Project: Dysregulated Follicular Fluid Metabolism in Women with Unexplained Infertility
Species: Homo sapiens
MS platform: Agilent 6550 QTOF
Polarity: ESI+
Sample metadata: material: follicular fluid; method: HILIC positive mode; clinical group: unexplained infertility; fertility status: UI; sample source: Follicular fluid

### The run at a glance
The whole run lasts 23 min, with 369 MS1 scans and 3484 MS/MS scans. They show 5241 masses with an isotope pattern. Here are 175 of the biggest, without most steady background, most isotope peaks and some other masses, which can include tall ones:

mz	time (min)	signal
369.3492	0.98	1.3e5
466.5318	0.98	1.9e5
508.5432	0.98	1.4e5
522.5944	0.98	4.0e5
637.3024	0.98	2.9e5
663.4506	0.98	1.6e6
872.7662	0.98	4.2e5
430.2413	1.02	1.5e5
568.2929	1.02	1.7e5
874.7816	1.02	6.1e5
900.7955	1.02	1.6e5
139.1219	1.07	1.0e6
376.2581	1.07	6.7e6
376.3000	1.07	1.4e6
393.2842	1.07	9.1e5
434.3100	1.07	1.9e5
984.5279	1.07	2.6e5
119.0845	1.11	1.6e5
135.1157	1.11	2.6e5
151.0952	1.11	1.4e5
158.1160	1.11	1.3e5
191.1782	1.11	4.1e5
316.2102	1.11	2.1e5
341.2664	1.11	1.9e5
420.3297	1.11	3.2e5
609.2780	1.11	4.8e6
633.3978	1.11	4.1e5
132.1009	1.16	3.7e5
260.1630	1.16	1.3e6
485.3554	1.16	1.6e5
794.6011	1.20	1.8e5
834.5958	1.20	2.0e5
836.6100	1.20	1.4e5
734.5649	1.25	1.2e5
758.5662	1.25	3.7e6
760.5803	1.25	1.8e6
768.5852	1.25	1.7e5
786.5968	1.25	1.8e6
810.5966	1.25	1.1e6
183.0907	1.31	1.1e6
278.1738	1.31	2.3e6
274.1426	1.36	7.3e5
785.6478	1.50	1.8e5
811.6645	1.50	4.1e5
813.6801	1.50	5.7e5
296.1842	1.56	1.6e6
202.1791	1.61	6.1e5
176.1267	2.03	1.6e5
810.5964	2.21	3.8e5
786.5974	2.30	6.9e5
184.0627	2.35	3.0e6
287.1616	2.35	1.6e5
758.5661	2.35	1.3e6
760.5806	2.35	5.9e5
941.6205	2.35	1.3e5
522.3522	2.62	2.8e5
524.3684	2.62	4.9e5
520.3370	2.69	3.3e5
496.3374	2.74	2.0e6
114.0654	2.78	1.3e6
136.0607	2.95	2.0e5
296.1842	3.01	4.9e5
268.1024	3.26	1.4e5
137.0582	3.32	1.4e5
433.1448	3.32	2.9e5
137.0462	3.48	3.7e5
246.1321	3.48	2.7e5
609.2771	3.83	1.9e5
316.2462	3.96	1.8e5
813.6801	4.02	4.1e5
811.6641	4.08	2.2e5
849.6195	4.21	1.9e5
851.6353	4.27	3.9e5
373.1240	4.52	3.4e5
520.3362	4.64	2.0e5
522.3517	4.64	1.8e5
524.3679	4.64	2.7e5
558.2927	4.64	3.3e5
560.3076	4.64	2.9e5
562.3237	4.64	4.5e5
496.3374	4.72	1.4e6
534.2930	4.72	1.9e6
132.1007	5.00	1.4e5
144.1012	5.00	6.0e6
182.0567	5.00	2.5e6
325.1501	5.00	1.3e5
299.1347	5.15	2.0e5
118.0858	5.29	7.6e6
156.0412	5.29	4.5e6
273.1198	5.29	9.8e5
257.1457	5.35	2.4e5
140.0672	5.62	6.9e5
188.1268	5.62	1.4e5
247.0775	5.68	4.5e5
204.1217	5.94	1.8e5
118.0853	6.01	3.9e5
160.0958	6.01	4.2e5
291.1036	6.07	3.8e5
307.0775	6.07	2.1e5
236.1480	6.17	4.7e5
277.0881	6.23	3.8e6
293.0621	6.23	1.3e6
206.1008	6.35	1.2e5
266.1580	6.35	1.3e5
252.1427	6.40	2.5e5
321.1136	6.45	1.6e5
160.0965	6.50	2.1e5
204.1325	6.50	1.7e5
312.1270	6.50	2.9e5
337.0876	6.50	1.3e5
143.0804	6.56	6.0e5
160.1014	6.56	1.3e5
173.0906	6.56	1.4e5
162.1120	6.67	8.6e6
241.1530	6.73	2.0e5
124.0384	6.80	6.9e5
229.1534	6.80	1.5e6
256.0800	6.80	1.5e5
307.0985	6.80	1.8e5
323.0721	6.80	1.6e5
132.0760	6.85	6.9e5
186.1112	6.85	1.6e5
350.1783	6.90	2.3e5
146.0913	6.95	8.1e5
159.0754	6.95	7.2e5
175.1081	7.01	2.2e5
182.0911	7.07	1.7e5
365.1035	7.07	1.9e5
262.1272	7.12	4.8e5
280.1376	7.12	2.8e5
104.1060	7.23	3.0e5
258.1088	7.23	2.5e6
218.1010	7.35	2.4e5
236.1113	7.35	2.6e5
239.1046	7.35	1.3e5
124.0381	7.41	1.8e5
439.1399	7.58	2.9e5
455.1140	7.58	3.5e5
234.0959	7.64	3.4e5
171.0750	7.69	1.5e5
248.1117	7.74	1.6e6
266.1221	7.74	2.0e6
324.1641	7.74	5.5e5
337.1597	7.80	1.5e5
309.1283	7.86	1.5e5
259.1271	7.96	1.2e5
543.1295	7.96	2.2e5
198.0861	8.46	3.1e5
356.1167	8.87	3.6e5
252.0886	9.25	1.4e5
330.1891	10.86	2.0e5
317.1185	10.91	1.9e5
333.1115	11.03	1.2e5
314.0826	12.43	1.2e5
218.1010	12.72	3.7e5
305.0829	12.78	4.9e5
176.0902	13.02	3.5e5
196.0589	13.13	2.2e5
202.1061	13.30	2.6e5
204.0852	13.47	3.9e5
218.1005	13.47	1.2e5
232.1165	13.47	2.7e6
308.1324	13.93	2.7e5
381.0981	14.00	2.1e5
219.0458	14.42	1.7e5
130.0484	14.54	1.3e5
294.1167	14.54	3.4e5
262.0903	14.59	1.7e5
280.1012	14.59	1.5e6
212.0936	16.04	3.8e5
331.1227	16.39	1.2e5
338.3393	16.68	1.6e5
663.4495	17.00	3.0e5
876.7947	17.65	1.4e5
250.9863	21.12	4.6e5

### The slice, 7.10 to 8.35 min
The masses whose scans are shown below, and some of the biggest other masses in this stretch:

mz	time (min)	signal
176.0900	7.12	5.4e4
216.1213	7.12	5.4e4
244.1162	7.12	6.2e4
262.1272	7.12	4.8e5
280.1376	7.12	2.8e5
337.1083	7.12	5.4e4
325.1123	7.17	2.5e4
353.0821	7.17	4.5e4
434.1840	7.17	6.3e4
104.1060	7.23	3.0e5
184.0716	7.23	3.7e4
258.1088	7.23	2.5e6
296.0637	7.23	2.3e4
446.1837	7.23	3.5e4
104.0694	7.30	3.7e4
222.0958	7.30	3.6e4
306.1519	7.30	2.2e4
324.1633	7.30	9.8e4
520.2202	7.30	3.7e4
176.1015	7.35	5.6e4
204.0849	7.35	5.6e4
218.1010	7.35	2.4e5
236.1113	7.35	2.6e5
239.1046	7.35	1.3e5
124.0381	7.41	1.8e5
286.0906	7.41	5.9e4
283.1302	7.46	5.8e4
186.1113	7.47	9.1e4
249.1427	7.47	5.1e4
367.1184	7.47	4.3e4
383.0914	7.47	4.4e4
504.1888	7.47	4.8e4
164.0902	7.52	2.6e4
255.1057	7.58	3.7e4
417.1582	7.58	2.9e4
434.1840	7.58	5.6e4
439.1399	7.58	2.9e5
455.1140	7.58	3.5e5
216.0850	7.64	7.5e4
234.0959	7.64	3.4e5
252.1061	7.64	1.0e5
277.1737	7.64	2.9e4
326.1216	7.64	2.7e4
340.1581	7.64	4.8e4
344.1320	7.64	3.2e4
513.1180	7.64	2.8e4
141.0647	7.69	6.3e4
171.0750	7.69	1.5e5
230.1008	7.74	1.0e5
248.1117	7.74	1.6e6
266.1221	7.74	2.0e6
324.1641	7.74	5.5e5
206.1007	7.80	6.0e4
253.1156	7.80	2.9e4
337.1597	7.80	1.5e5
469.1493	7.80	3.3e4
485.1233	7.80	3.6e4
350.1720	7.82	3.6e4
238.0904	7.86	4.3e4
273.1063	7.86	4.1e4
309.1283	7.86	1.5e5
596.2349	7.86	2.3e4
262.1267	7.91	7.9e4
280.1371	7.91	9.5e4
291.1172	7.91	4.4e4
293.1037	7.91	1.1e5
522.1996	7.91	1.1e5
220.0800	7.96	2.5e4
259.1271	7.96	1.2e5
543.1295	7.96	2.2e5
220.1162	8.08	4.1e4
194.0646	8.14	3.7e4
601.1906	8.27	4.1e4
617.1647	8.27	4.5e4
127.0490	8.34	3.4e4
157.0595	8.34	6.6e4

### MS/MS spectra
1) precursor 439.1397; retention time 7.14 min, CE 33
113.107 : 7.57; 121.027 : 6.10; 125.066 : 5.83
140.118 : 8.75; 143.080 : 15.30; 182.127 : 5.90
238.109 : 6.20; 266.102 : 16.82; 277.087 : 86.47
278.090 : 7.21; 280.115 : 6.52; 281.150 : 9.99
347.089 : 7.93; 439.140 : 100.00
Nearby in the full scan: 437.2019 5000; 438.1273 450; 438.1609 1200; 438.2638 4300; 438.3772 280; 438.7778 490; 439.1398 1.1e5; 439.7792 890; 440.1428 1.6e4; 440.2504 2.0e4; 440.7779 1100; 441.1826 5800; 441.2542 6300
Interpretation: Neutral losses: C6H10O5 to 277.087. No formula scored well. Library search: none.

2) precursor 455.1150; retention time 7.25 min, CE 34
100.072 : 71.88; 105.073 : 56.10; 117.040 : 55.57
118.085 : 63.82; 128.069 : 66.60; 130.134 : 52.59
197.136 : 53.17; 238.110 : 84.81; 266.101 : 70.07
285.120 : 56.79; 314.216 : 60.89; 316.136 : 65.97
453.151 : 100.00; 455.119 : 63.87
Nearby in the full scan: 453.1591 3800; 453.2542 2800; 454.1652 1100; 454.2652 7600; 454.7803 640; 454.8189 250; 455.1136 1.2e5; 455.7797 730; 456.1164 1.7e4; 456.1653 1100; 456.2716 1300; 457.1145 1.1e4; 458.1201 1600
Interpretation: Fragments with one fitting formula: 128.069 C6H10NO2+, 118.085 C5H12NO2+. No formula scored well. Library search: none.

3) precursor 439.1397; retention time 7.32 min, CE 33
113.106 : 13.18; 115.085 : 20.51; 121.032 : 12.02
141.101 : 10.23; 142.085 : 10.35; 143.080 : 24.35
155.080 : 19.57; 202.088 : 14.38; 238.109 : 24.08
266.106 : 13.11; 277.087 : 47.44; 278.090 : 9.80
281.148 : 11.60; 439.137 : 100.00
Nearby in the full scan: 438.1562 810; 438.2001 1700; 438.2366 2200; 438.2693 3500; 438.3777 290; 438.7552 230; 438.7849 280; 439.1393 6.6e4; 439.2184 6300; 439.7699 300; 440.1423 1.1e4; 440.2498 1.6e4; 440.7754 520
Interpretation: Neutral losses: C6H10O5 to 277.087. Fragments with one fitting formula: 155.080 C7H11N2O2+, 142.085 C7H12NO2+, 141.101 C7H13N2O+, 113.106 C6H13N2+. No formula scored well. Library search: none.

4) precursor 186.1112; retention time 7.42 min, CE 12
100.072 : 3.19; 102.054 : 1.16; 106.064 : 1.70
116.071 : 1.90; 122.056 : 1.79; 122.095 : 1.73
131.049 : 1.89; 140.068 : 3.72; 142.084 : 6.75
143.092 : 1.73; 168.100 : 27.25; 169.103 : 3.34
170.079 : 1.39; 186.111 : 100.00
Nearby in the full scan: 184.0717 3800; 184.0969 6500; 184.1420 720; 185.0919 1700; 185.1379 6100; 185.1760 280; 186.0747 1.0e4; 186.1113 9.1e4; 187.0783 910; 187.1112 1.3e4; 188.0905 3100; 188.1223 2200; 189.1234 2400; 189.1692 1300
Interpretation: C9H16NO3+; most likely C9H15NO3 as [M+H]+. No structure assigned. Confidence 0.91.
Ranked candidates for C9H15NO3 [M+H]+:
  Ecgonine, CN1C2CCC1C(C(=O)O)C(O)C2 (0.43)
  none of these (0.57)
Annotated peaks:
  102.054 C4H8NO2+ (C5H8O lost)
  106.064 C7H8N+
  122.095 C8H12N+ (CH2O2 + H2O lost)
  142.084 C7H12NO2+ (C2H4O lost)
  168.100 C9H14NO2+ (H2O lost)
  170.079 C8H12NO3+ (CH4 lost)
  186.111 precursor

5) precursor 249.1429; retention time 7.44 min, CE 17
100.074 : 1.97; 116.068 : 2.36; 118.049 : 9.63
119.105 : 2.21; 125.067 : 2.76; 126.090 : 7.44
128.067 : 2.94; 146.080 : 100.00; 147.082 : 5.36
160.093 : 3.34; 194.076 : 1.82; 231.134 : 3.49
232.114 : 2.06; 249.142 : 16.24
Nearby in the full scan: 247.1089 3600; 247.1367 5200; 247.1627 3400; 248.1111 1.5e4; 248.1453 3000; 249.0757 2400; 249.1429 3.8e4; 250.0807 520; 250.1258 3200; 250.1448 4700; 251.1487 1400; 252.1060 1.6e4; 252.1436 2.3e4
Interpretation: C10H21N2O5+; most likely C10H20N2O5 as [M+H]+. No structure assigned. Confidence 0.81. Likely class: Carboxylic acids and derivatives.
Annotated peaks:
  118.049 C4H8NO3+
  126.090 C7H12NO+
  146.080 C6H12NO3+
  249.142 precursor

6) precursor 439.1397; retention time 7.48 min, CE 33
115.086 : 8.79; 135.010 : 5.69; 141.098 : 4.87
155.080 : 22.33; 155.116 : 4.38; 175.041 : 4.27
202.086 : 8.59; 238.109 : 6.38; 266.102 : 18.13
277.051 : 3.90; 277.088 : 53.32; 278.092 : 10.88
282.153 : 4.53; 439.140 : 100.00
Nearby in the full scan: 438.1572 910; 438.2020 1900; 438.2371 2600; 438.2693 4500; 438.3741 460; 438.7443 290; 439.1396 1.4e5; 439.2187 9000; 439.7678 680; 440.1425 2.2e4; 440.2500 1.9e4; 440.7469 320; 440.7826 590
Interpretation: Neutral losses: C6H10O5 to 277.088. Fragments with one fitting formula: 155.116 C8H15N2O+, 155.080 C7H11N2O2+, 115.086 C5H11N2O+. No formula scored well. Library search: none.

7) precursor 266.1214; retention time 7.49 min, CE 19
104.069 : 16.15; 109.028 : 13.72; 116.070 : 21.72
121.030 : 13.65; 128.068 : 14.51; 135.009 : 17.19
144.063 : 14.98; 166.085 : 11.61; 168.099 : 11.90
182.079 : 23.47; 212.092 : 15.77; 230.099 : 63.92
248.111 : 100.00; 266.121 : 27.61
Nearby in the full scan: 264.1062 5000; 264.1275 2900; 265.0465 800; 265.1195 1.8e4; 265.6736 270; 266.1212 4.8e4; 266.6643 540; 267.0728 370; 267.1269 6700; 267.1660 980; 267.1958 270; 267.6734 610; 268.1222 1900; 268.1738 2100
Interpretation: Ion formula probably C10H20NO7+. This ion alone may not settle the call. Confidence 0.70.
Annotated peaks:
  104.069 C4H10NO2+
  109.028 C6H5O2+
  116.070 C5H10NO2+
  144.063 C6H10NO3+
  166.085 C9H12NO2+
  182.079 C9H12NO3+
  230.099 C10H16NO5+ (2 H2O lost)
  248.111 C10H18NO6+ (H2O lost)
  266.121 precursor

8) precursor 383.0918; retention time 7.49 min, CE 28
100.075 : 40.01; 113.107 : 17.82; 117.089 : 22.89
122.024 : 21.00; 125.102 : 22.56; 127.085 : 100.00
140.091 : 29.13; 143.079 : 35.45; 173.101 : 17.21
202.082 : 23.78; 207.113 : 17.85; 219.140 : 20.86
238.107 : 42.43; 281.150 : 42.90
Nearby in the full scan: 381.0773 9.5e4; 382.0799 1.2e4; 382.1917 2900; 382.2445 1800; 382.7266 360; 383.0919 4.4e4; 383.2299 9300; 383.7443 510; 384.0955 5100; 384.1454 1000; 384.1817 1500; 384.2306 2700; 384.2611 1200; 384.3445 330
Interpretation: Fragments with one fitting formula: 127.085 C6H11N2O+, 100.075 C5H10NO+. No formula scored well. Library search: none.

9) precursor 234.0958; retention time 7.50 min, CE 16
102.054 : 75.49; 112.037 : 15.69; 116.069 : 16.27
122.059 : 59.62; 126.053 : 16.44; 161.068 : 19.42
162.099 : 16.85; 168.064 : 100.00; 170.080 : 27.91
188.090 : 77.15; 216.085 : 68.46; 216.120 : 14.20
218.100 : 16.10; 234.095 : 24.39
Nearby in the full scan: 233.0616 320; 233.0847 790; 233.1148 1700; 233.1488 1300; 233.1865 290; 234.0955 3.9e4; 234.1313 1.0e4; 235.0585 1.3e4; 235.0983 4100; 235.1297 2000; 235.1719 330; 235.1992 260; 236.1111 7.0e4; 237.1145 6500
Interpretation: Composition C9H16NO6+; not identified further. Confidence 0.99.
Annotated peaks:
  102.054 C4H8NO2+
  116.069 C5H10NO2+
  122.059 C7H8NO+
  126.053 C6H8NO2+
  168.064 C8H10NO3+
  170.080 C8H12NO3+ (CH2O2 + H2O lost)
  188.090 C8H14NO4+ (CH2O2 lost)
  216.085 C9H14NO5+ (H2O lost)
  234.095 precursor

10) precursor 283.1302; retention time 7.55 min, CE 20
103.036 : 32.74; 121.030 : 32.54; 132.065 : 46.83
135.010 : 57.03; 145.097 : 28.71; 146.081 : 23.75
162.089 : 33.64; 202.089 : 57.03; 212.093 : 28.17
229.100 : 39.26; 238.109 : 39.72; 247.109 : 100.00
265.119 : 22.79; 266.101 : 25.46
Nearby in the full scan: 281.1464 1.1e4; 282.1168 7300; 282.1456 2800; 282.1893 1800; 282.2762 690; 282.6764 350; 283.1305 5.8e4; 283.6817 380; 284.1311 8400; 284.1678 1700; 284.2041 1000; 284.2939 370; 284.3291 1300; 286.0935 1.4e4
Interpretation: C10H23N2O5S+; most likely C10H22N2O5S as [M+H]+. No structure assigned.

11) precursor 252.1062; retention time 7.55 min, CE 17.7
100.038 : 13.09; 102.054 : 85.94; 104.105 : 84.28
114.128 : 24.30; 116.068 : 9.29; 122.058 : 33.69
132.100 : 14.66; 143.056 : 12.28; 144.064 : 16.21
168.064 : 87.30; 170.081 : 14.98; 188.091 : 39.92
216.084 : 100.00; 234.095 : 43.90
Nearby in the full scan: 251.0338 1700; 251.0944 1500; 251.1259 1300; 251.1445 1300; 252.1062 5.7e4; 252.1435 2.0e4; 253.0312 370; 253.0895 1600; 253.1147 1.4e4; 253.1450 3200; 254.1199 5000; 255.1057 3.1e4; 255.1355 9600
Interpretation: C9H18NO7+; most likely C9H17NO7 as [M+H]+. No structure assigned. Confidence 0.96.
Annotated peaks:
  100.038 C4H6NO2+
  102.054 C4H8NO2+
  104.105 C5H14NO+
  122.058 C7H8NO+
  132.100 C6H14NO2+
  144.064 C6H10NO3+
  168.064 C8H10NO3+
  188.091 C8H14NO4+ (CH2O2 + H2O lost)
  216.084 C9H14NO5+ (2 H2O lost)
  234.095 C9H16NO6+ (H2O lost)

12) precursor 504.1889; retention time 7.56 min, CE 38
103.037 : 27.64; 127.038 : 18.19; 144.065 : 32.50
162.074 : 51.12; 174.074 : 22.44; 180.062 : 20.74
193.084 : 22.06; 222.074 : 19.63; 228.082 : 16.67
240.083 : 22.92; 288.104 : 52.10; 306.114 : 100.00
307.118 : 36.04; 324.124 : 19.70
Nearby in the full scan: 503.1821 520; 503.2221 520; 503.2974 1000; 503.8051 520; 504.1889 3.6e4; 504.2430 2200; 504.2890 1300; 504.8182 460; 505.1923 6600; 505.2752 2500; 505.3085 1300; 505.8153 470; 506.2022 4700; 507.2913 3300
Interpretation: Ion formula probably C18H34NO15+.

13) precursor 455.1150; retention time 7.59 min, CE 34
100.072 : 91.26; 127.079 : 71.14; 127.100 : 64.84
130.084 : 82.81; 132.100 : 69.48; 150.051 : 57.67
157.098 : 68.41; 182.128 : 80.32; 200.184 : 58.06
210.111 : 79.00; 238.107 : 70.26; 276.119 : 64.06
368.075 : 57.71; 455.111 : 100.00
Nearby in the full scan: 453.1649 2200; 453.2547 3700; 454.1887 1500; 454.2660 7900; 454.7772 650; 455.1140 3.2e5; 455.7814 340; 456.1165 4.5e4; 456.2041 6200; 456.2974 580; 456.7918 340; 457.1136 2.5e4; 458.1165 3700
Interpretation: No formula scored well. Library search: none.

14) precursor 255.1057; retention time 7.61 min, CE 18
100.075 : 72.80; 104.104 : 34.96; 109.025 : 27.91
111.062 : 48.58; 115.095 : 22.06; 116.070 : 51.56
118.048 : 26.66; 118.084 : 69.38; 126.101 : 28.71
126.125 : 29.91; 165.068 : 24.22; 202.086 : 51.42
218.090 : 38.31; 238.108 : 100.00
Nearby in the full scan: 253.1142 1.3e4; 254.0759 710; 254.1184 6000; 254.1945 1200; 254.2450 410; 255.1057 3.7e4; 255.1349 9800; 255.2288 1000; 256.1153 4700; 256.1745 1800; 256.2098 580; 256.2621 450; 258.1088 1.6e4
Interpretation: Fragments with one fitting formula: 126.101 C6H12N3+, 118.048 C4H8NO3+, 116.070 C5H10NO2+, 100.075 C5H10NO+. No formula scored well. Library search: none.

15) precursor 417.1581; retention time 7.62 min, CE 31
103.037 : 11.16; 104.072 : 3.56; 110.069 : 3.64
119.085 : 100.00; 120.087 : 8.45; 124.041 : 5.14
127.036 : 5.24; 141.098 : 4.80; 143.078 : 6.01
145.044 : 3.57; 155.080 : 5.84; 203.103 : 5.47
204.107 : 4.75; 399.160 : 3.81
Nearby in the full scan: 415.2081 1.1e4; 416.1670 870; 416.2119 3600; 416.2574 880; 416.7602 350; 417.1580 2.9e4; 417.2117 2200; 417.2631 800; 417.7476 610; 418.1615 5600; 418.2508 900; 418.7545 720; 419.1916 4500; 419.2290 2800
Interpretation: Fragments with one fitting formula: 155.080 C7H11N2O2+, 119.085 C9H11+. No formula scored well. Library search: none.

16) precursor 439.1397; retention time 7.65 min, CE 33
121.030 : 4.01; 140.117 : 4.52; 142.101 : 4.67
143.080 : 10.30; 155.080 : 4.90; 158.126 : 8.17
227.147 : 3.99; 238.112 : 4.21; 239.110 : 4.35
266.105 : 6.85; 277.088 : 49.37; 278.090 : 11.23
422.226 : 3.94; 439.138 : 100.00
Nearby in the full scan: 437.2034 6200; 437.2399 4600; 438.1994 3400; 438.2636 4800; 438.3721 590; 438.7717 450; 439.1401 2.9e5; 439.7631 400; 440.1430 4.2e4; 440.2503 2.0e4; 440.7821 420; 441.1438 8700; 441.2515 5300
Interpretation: Neutral losses: C6H10O5 to 277.088. Fragments with one fitting formula: 155.080 C7H11N2O2+, 143.080 C6H11N2O2+, 140.117 C7H14N3+. No formula scored well. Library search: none.

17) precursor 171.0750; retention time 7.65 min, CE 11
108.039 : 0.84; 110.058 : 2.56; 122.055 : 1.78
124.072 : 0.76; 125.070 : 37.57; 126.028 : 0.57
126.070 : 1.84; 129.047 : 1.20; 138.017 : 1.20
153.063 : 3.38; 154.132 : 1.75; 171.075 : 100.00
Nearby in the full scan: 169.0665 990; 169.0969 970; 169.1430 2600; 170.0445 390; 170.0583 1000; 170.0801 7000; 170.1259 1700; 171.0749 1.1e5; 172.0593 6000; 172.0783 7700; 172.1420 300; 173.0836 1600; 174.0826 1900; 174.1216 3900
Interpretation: Composition C7H11N2O3+; not identified further. Confidence 0.93.
Annotated peaks:
  110.058 C6H8NO+ (CH3NO2 lost)
  125.070 C6H9N2O+ (CH2O2 lost)
  153.063 C7H9N2O2+ (H2O lost)
  171.075 precursor

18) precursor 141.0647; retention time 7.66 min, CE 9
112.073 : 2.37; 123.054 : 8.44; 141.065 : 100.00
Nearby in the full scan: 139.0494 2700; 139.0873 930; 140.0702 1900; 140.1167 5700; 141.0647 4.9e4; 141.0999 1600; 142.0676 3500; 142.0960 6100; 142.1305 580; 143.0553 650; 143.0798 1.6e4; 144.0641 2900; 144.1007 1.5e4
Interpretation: Ion formula probably C6H9N2O2+. May be an in-source fragment. Confidence 0.65.
Annotated peaks:
  123.054 C6H7N2O+ (H2O lost)
  141.065 precursor

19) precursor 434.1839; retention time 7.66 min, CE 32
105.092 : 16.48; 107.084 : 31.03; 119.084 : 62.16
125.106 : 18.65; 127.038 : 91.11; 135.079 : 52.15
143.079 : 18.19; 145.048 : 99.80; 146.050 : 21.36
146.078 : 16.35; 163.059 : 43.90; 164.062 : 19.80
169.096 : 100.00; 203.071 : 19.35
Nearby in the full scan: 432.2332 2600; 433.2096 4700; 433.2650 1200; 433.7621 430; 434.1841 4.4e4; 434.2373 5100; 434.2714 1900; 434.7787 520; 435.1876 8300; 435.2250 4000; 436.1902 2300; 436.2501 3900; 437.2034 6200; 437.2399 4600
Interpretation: Fragments with one fitting formula: 169.096 C8H13N2O2+, 163.059 C7H7N4O+, 145.048 C6H9O4+, 135.079 C9H11O+, 119.084 C9H11+, 107.084 C8H11+. No formula scored well. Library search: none.

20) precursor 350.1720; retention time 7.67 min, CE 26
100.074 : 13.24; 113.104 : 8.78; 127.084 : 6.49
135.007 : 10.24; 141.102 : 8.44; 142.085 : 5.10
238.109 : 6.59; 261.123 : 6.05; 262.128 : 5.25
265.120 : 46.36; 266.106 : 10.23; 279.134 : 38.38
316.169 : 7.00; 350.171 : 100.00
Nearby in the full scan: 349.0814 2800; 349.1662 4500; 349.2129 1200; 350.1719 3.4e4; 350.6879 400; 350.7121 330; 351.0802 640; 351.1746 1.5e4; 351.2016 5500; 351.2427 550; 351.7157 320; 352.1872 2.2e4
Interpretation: Fragments with one fitting formula: 142.085 C7H12NO2+, 100.074 C5H10NO+. No formula scored well. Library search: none.

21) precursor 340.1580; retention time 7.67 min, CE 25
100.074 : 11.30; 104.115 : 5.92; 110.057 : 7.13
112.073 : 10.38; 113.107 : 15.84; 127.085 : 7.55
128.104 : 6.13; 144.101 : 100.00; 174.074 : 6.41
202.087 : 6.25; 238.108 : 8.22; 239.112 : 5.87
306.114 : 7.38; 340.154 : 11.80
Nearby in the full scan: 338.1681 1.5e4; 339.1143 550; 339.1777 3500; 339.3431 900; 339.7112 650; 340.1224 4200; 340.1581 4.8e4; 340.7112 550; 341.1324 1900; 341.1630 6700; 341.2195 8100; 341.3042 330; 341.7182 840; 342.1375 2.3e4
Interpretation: Ion formula probably C13H26NO9+. Confidence 0.58.
Annotated peaks:
  100.074 C5H10NO+
  144.101 C7H14NO2+
  174.074 C7H12NO4+
  340.154 precursor

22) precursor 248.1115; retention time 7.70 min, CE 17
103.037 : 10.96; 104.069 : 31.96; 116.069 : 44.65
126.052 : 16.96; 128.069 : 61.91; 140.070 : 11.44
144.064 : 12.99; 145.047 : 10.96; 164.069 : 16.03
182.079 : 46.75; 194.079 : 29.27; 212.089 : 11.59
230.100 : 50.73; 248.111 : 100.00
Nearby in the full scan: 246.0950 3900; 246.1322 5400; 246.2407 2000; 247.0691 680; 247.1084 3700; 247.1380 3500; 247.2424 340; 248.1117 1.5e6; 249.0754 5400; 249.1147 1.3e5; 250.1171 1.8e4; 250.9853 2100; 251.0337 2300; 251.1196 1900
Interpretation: Ion formula probably C10H18NO6+. Confidence 0.81.
Annotated peaks:
  103.037 C4H7O3+
  104.069 C4H10NO2+
  116.069 C5H10NO2+
  128.069 C6H10NO2+
  140.070 C7H10NO2+
  144.064 C6H10NO3+
  145.047 C6H9O4+
  164.069 C9H10NO2+
  182.079 C9H12NO3+
  194.079 C10H12NO3+ (3 H2O lost)
  212.089 C10H14NO4+ (2 H2O lost)
  230.100 C10H16NO5+ (H2O lost)
  248.111 precursor

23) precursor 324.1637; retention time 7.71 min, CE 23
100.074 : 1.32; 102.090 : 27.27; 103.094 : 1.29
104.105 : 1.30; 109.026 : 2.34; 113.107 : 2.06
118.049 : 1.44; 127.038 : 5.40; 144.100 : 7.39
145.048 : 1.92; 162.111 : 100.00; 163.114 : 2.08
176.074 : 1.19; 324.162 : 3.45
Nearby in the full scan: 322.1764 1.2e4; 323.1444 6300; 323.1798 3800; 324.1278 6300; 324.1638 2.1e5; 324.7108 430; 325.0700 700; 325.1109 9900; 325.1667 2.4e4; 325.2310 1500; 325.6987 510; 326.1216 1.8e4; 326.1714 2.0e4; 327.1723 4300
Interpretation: C13H26NO8+; most likely C13H25NO8 as [M+H]+. No structure assigned. Confidence 0.83.
Annotated peaks:
  102.090 C5H12NO+
  127.038 C6H7O3+
  144.100 C7H14NO2+
  162.111 C7H16NO3+
  324.162 precursor

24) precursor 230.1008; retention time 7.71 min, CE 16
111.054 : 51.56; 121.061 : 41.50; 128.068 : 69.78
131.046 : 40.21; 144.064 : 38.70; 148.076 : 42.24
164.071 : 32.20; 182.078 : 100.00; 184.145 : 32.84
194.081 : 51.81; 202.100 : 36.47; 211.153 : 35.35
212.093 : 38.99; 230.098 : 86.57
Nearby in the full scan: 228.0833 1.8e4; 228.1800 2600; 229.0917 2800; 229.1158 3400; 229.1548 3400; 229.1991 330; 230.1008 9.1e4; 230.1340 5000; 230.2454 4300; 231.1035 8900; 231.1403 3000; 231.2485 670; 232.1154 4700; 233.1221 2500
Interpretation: Comes out with scan 22, whose fragments include this mass, so it may be a piece broken off in the ion source. Going by this scan only: Fragments with one fitting formula: 144.064 C6H10NO3+, 111.054 C5H7N2O+. No formula scored well. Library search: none.

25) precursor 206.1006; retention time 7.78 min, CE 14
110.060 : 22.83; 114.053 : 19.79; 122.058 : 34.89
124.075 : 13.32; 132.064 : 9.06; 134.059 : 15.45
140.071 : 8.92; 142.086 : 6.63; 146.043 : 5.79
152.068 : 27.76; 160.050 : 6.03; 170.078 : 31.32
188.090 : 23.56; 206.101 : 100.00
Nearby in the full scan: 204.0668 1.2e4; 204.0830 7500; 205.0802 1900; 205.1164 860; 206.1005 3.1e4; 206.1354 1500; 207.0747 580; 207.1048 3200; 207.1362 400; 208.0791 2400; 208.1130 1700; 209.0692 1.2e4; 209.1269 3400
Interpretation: C8H16NO5+; most likely C8H15NO5 as [M+H]+. No structure assigned. Confidence 0.84.
Ranked candidates for C8H15NO5 [M+H]+:
  Casuarine, OCC1C(O)C(O)C2C(O)C(O)CN12 (0.19)
  none of these (0.81)
Annotated peaks:
  114.053 C5H8NO2+ (C3H8O3 lost)
  122.058 C7H8NO+
  124.075 C7H10NO+
  132.064 C5H10NO3+ (C3H6O2 lost)
  134.059 C8H8NO+
  142.086 C7H12NO2+ (CH2O2 + H2O lost)
  146.043 C5H8NO4+ (C3H8O lost)
  152.068 C8H10NO2+ (3 H2O lost)
  188.090 C8H14NO4+ (H2O lost)
  206.101 precursor

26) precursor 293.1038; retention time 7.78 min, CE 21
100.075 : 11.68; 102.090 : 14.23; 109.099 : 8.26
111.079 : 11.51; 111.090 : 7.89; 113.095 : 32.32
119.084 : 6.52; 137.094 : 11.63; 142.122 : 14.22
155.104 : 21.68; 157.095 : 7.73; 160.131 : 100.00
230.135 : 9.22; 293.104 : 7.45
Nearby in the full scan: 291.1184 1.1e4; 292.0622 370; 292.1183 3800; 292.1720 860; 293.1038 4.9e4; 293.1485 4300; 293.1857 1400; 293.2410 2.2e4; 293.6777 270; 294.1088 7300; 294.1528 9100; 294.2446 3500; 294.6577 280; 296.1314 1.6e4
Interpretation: Fragments with one fitting formula: 113.095 C7H13O+, 111.090 C6H11N2+, 102.090 C5H12NO+, 100.075 C5H10NO+. No formula scored well. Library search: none.

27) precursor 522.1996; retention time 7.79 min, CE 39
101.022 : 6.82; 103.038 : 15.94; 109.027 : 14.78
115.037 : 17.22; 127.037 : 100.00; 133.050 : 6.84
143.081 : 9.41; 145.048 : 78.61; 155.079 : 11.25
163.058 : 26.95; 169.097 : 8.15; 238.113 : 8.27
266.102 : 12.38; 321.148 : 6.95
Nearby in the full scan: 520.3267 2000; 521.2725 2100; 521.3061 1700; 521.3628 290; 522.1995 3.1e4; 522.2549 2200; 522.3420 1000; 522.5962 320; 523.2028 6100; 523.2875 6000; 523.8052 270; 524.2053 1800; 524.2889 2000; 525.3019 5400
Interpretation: C18H36NO16+; most likely C18H32O16 as [M+NH4]+. No structure assigned. Confidence 0.85.
Annotated peaks:
  101.022 C4H5O3+
  103.038 C4H7O3+
  109.027 C6H5O2+
  115.037 C5H7O3+
  127.037 C6H7O3+
  145.048 C6H9O4+
  163.058 C6H11O5+

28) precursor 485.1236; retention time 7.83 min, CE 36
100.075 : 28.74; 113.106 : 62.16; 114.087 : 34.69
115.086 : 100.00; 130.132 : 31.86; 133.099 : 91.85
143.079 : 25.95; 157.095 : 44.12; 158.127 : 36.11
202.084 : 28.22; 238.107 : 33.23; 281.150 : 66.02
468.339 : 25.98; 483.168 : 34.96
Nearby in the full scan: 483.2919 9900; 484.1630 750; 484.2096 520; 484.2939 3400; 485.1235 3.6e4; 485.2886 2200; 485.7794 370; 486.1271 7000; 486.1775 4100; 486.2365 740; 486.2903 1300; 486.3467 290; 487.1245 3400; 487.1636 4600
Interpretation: Fragments with one fitting formula: 130.132 C6H16N3+, 115.086 C5H11N2O+, 113.106 C6H13N2+, 100.075 C5H10NO+. No formula scored well. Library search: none.

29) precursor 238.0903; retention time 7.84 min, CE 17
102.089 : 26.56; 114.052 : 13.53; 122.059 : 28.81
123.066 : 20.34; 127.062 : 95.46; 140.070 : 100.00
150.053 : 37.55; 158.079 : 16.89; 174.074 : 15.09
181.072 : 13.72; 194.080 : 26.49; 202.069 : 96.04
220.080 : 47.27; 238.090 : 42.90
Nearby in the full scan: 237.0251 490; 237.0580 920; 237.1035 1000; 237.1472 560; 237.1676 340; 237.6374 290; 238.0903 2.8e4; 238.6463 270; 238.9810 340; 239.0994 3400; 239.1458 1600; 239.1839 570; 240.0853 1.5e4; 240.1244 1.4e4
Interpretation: Ion formula probably C8H16NO7+. Confidence 0.69.
Ranked candidates for C8H15NO7 [M+H]+:
  N-acetyl-glucosaminic acid, CC(=O)NC(C(=O)O)C(O)C(O)C(O)CO (0.24)
  Fructosyl-glycine, O=C(O)CNCC(=O)C(O)C(O)C(O)CO (0.08)
  none of these (0.68)
Annotated peaks:
  122.059 C7H8NO+
  123.066 C7H9NO+•
  140.070 C7H10NO2+
  158.079 C7H12NO3+ (CH4O4 lost)
  174.074 C7H12NO4+ (CH2O2 + H2O lost)
  202.069 C8H12NO5+ (2 H2O lost)
  220.080 C8H14NO6+ (H2O lost)
  238.090 precursor

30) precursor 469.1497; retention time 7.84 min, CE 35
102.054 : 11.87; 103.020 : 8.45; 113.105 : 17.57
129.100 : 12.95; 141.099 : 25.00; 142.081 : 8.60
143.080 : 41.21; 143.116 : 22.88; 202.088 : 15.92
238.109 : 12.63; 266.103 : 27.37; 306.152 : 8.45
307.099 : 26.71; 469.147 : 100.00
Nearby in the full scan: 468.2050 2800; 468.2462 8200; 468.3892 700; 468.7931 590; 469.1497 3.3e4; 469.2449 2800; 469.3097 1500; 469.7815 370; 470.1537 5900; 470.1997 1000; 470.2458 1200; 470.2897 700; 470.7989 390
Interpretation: Fragments with one fitting formula: 143.080 C6H11N2O2+, 102.054 C4H8NO2+. No formula scored well. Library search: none.

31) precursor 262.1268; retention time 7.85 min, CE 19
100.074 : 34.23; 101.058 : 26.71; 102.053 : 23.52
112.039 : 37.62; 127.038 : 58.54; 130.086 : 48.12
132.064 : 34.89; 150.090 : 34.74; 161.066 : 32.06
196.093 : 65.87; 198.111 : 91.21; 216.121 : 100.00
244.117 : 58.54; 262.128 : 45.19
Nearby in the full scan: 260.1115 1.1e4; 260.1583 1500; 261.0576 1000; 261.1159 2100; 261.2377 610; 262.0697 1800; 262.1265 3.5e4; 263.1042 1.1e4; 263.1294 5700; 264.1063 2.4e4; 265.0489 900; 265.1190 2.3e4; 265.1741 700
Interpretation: C11H20NO6+; most likely C11H19NO6 as [M+H]+. No structure assigned. Confidence 0.74.
Ranked candidates for C11H21NO7 [M+H-H2O]+:
  CC(C)C(NCC(=O)C(O)C(O)C(O)CO)C(=O)O (0.19)
  none of these (0.81)
Annotated peaks:
  100.074 C5H10NO+
  101.058 C5H9O2+
  102.053 C4H8NO2+
  112.039 C5H6NO2+
  127.038 C6H7O3+
  130.086 C6H12NO2+
  132.064 C5H10NO3+
  150.090 C9H12NO+
  198.111 C10H16NO3+ (CH2O2 + H2O lost)
  216.121 C10H18NO4+ (CH2O2 lost)
  262.128 precursor

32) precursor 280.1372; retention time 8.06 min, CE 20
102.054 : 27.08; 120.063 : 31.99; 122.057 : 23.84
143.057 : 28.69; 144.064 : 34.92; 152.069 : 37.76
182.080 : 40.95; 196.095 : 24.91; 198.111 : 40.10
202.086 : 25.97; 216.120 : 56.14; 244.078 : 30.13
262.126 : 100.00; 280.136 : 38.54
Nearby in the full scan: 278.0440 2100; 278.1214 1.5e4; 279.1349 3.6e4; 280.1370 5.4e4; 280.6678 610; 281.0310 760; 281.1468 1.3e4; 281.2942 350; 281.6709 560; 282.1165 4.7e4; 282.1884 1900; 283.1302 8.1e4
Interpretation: Ion formula probably C11H22NO7+. Confidence 0.84.
Annotated peaks:
  102.054 C4H8NO2+
  144.064 C6H10NO3+
  152.069 C8H10NO2+
  182.080 C9H12NO3+
  196.095 C10H14NO3+
  198.111 C10H16NO3+
  216.120 C10H18NO4+ (CH2O2 + H2O lost)
  262.126 C11H20NO6+ (H2O lost)
  280.136 precursor

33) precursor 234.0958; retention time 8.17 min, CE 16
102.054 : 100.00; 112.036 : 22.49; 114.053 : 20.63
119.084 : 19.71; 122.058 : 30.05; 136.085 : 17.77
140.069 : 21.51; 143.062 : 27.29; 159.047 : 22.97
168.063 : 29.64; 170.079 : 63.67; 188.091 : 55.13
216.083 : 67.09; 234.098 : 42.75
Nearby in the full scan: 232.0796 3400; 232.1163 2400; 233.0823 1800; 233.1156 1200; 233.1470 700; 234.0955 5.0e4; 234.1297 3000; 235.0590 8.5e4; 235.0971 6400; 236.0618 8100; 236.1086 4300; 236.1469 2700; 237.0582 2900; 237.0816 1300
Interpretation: This mass peaks at the same time as that of scan 11, and together they fit one molecule, C9H17NO7, as [M+H]+ there and [M+H-H2O]+ here. That would make the ion C9H16NO6+.

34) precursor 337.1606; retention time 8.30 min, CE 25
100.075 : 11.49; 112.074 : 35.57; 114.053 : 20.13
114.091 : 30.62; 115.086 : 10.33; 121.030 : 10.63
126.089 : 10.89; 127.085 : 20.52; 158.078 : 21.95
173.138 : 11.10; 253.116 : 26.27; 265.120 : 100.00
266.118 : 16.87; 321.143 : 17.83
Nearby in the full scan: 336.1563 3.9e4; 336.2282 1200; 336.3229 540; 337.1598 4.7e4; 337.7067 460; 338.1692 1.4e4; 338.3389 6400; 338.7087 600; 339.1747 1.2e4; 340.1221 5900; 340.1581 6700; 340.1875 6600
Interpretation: Fragments with one fitting formula: 173.138 C7H17N4O+, 127.085 C6H11N2O+, 115.086 C5H11N2O+, 114.091 C6H12NO+, 112.074 C6H10NO+, 100.075 C5H10NO+. No formula scored well. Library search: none.

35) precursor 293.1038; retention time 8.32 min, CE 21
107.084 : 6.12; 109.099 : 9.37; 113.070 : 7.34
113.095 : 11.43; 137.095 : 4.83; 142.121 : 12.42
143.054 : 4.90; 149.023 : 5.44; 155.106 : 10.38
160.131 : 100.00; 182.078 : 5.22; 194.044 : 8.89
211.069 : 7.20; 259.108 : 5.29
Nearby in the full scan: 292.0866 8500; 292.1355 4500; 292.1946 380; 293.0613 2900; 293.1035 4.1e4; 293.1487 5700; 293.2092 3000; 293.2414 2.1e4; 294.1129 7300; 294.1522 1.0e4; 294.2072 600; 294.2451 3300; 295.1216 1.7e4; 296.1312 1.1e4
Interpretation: Fragments with one fitting formula: 113.095 C7H13O+, 113.070 C5H9N2O+. No formula scored well. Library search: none.

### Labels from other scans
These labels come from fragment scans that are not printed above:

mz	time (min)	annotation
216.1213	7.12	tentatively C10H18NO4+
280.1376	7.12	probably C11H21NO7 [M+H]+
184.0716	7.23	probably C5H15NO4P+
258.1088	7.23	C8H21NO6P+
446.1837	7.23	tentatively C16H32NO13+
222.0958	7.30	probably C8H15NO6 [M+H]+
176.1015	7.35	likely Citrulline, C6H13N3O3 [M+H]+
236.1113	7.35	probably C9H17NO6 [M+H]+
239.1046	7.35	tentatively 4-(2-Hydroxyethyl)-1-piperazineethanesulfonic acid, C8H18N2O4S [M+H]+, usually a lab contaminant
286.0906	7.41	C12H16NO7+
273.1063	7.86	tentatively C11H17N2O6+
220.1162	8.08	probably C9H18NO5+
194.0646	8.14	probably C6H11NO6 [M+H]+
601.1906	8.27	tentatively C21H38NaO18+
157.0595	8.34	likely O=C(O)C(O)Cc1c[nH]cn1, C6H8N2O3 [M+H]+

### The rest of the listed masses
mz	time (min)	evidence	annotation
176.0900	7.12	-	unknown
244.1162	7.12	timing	probably [M+H-2H2O]+ of the molecule that gives 280.1376 (C11H21NO7)
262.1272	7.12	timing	probably [M+H-H2O]+ of the molecule that gives 280.1376 (C11H21NO7)
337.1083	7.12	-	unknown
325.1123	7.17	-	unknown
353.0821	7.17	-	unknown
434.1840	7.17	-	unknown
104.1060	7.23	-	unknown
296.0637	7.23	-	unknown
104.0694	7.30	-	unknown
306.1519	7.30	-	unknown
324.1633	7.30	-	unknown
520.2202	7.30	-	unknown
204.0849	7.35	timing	probably [M+H-H2O]+ of the molecule that gives 222.0958 (C8H15NO6)
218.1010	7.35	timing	probably [M+H-H2O]+ of the molecule that gives 236.1113 (C9H17NO6)
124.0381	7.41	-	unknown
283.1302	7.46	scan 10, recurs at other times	probably C10H22N2O5S [M+H]+ (perhaps background, or a peak's tail)
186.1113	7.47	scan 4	probably C9H15NO3 [M+H]+
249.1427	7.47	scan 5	probably C10H20N2O5 [M+H]+
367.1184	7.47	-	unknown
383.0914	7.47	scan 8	unknown
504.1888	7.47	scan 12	tentatively C18H34NO15+
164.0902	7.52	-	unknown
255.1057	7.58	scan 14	unknown
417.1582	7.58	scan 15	unknown
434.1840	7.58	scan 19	unknown
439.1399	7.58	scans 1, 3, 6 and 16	unknown
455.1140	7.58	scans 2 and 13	unknown
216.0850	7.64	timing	probably [M+H-2H2O]+ of the molecule that gives 252.1061 (C9H17NO7)
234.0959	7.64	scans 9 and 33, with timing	probably [M+H-H2O]+ of the molecule that gives 252.1061 (C9H17NO7)
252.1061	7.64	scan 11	probably C9H17NO7 [M+H]+
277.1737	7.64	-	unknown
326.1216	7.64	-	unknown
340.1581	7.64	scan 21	tentatively C13H26NO9+
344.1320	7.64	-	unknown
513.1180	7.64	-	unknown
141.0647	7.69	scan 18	tentatively C6H9N2O2+
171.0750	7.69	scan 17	C7H11N2O3+
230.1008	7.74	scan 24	unknown
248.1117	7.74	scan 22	tentatively C10H18NO6+
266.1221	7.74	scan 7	tentatively C10H20NO7+
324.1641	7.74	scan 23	probably C13H25NO8 [M+H]+
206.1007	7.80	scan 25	probably C8H15NO5 [M+H]+
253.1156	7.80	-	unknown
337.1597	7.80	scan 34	unknown
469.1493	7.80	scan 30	unknown
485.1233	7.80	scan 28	unknown
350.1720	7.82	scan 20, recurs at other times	unknown (perhaps background, or a peak's tail)
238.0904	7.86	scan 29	tentatively C8H16NO7+
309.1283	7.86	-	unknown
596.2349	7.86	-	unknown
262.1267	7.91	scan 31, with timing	C11H20NO6+, probably an in-source fragment of the molecule that gives 280.1371 (tentatively C11H22NO7+)
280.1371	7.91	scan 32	tentatively C11H22NO7+
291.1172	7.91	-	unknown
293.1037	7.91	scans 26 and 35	unknown
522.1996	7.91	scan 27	probably C18H32O16 [M+NH4]+
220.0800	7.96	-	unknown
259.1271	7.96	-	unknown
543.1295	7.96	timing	probably [M+K]+ of the molecule that gives 522.1996 (C18H32O16)
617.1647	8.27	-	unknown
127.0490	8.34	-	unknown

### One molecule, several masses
- At 7.12 min, 3 masses probably come from one molecule, C11H21NO7: 280.1376 [M+H]+, 262.1272 [M+H-H2O]+ and 244.1162 [M+H-2H2O]+.
- At 7.30 min, 2 masses probably come from one molecule, C8H15NO6: 222.0958 [M+H]+ and 204.0849 [M+H-H2O]+.
- At 7.35 min, 2 masses probably come from one molecule, C9H17NO6: 236.1113 [M+H]+ and 218.1010 [M+H-H2O]+.
- At 7.64 min, 3 masses probably come from one molecule, C9H17NO7: 252.1061 [M+H]+, 234.0959 [M+H-H2O]+ and 216.0850 [M+H-2H2O]+.
- At 7.91 min, 2 masses probably come from one molecule, C18H32O16: 522.1996 [M+NH4]+ and 543.1295 [M+K]+.